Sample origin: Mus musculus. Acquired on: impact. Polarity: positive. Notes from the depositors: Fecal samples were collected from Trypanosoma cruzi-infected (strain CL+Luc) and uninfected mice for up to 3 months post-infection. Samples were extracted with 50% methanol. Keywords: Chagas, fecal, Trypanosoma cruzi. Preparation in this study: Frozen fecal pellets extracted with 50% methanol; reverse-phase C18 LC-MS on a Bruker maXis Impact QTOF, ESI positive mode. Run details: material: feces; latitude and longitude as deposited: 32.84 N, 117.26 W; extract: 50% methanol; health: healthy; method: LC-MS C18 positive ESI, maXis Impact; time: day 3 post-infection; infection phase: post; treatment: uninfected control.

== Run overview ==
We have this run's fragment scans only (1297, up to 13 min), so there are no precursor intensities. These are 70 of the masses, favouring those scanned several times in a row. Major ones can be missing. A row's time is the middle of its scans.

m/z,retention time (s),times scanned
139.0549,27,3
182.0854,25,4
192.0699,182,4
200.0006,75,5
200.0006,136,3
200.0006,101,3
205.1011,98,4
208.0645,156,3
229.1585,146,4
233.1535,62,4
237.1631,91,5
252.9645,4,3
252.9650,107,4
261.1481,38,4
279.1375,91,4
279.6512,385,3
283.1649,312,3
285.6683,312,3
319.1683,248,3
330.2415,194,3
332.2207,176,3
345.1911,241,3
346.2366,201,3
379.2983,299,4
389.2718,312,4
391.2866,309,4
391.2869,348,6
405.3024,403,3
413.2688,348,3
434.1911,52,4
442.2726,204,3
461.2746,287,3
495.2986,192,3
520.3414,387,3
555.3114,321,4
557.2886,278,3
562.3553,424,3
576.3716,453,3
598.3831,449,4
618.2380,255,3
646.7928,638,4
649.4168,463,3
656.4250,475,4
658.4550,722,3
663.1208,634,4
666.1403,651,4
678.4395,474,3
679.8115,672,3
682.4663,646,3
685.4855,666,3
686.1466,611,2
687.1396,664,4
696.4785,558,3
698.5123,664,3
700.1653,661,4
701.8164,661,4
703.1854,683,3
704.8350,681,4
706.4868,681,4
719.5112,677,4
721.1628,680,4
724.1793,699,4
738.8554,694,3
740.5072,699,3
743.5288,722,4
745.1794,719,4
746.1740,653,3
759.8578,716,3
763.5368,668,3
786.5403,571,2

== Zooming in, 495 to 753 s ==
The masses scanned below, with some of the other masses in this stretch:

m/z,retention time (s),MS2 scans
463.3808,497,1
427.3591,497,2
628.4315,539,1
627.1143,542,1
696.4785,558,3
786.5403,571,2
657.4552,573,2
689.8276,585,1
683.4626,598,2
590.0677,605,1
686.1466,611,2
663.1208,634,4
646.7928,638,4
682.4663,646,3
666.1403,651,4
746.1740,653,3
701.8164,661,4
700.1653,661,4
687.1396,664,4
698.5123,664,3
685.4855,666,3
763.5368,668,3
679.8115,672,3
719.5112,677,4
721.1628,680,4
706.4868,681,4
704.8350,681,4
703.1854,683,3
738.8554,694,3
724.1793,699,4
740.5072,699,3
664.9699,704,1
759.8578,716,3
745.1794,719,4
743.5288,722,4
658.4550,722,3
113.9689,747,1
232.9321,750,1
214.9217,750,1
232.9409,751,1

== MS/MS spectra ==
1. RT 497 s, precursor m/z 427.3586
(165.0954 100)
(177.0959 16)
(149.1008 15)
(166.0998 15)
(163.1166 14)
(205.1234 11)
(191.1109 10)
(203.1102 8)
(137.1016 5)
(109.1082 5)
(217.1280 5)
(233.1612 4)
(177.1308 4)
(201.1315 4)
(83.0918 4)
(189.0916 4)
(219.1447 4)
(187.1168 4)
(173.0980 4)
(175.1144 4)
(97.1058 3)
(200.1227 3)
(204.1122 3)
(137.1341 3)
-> Tentative composition C29H47O2+. A better scan would help confirm this. Some main peaks are unassigned, so the spectrum may be mixed.

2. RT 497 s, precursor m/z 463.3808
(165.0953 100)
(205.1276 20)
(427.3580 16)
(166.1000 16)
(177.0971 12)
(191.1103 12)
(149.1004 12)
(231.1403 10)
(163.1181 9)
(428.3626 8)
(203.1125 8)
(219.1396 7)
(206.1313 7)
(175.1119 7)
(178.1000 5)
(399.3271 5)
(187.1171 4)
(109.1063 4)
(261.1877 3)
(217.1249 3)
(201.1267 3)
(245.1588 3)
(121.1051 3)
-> Composition C29H51O4+; not identified further. Another ion of the same compound would help confirm this. Some main peaks are unassigned, so the spectrum may be mixed.

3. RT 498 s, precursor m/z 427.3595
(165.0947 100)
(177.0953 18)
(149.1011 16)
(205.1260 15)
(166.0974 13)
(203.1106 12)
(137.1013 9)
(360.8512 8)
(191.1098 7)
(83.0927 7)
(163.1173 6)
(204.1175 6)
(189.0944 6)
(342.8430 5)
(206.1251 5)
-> Composition C29H47O2+; not identified further. A better scan would help confirm this. Some main peaks are unassigned, so the spectrum may be mixed.

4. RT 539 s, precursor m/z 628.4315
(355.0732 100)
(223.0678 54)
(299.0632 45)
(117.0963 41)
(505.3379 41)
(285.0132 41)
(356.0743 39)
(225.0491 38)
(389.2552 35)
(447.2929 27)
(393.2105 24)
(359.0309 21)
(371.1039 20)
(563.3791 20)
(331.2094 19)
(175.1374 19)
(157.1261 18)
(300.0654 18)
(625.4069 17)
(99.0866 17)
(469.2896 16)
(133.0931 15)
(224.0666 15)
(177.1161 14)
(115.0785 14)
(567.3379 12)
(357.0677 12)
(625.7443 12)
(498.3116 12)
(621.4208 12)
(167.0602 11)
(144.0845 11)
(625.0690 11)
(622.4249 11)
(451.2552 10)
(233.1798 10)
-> Reads as siloxane background ion. Confidence 0.95.

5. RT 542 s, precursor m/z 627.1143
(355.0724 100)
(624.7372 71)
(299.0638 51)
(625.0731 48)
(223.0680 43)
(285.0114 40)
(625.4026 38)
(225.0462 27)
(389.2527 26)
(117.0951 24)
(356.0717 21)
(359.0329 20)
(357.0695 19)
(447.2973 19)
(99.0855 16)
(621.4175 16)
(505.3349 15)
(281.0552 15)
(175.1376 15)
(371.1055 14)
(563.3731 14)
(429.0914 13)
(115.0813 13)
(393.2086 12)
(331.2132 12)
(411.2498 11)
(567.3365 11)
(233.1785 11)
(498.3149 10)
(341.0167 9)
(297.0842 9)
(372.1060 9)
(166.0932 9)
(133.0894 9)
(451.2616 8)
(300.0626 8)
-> Reads as siloxane background ion. Confidence 0.95.

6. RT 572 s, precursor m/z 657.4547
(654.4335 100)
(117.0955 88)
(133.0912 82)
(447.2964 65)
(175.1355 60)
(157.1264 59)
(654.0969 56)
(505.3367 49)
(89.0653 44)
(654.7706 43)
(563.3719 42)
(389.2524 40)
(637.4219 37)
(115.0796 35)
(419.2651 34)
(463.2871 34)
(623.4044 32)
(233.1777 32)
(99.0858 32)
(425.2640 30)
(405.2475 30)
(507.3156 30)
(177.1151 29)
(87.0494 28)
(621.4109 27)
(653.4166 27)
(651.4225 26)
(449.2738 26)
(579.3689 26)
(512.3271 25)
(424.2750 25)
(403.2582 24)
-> Tentative composition C34H66NaO10+. This spectrum alone may not be enough to confirm it. Some main peaks are unassigned, so the spectrum may be mixed.

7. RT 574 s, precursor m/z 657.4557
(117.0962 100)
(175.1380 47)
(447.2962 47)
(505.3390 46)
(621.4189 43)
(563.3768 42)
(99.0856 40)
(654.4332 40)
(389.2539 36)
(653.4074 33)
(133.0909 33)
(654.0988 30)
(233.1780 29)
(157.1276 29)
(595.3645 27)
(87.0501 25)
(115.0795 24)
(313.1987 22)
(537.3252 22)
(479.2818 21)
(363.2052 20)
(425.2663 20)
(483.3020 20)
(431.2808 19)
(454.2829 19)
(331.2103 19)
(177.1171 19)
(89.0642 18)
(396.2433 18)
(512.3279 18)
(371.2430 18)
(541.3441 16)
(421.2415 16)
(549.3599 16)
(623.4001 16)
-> Tentative composition C34H66NaO10+. This spectrum alone may not be enough to confirm it. Some main peaks are unassigned, so the spectrum may be mixed.

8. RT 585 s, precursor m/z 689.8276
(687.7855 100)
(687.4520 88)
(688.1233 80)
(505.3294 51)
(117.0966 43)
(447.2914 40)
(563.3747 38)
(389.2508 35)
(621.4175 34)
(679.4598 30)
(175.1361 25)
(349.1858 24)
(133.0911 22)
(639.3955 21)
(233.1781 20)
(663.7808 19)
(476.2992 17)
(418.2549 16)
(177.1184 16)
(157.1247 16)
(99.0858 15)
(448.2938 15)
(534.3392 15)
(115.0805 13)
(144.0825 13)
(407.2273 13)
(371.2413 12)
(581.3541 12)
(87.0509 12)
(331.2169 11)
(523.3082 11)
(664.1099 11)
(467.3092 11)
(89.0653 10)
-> Fragments with one fitting formula: 157.1247 C9H17O2+, 144.0825 C10H10N+.

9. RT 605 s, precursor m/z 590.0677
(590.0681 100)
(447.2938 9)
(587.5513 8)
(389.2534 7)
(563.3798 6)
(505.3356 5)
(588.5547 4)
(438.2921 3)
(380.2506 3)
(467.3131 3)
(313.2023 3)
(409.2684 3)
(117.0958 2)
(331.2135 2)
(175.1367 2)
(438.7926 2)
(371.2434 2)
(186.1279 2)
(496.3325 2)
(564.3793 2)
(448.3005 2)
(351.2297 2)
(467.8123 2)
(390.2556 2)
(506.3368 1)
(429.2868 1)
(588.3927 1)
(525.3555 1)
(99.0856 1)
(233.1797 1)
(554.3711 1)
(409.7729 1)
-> Reads as inorganic or metal-containing ion. A better scan would help confirm this. Confidence 0.78.

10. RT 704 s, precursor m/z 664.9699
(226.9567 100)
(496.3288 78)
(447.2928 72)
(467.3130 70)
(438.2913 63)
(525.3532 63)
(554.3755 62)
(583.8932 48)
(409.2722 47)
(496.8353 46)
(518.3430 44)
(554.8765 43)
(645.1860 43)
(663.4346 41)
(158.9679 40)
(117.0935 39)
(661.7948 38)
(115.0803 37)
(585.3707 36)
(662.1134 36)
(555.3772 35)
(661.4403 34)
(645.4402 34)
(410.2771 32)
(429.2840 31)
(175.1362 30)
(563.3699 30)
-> Reads as inorganic or metal-containing ion. A better scan would help confirm this. Confidence 0.67.

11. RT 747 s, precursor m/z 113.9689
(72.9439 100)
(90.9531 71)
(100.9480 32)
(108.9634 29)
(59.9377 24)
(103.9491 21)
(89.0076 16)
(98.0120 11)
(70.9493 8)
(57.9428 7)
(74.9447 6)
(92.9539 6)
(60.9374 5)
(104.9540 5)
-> Reads as inorganic or metal-containing ion. Confidence 0.80.

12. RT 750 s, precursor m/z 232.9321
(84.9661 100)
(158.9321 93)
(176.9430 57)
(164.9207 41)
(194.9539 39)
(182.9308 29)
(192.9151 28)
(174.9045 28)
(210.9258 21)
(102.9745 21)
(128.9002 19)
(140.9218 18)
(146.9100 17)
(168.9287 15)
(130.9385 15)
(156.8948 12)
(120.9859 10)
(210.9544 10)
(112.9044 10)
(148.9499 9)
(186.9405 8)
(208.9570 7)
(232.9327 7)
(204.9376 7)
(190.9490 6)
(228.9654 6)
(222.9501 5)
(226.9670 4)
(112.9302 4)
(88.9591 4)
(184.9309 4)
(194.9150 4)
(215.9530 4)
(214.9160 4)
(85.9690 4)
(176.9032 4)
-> Reads as inorganic or metal-containing ion. Confidence 0.80.

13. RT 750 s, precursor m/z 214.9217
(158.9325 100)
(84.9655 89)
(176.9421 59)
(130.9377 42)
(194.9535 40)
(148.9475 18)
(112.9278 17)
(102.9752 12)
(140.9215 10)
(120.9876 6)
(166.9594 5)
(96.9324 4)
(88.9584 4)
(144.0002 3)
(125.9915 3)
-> Reads as inorganic or metal-containing ion. Confidence 0.80.

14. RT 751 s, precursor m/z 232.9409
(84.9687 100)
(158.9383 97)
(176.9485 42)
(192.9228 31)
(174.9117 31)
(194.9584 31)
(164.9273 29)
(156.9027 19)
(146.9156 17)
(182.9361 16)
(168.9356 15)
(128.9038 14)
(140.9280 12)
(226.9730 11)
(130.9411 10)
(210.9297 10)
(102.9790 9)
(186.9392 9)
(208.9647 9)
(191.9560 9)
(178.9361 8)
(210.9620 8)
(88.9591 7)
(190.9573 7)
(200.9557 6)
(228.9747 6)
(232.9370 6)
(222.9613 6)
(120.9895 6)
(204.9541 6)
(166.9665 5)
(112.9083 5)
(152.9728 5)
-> Reads as inorganic or metal-containing ion. Confidence 0.80.

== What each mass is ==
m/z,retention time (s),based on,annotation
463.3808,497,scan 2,probably C29H51O4+ (the spectrum may be mixed)
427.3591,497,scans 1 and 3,tentatively C29H47O2+ (the spectrum may be mixed)
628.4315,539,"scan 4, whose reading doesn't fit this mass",unlabelled
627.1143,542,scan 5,probably a siloxane background ion
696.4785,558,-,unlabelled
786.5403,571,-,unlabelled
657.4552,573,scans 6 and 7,"tentatively C34H66NaO10+ (the spectrum may be mixed), in a PEG-type series, so probably a contaminant"
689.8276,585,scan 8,unlabelled
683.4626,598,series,"probably an ethoxylated polymer, in a series with steps of C2H4O"
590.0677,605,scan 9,probably an inorganic or metal-containing ion
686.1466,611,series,"probably an ethoxylated polymer, in a series with steps of C2H4O"
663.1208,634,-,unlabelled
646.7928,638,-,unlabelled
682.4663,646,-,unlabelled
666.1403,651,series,"probably an ethoxylated polymer, in a series with steps of C2H4O"
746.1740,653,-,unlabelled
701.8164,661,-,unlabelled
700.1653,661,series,"probably an ethoxylated polymer, in a series with steps of C2H4O"
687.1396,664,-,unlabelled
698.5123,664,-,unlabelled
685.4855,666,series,"probably an ethoxylated polymer, in a series with steps of C2H4O"
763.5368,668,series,"probably an ethoxylated polymer, in a series with steps of C2H4O"
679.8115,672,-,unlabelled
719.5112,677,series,"probably an ethoxylated polymer, in a series with steps of C2H4O"
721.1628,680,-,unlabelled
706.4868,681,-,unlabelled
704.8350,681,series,"probably an ethoxylated polymer, in a series with steps of C2H4O"
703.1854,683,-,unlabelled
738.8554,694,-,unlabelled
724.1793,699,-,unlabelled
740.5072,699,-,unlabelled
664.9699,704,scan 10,probably an inorganic or metal-containing ion
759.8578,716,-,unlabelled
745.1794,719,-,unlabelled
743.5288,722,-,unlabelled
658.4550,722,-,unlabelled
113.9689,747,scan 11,probably an inorganic or metal-containing ion
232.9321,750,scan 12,probably an inorganic or metal-containing ion
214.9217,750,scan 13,probably an inorganic or metal-containing ion
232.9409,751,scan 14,probably an inorganic or metal-containing ion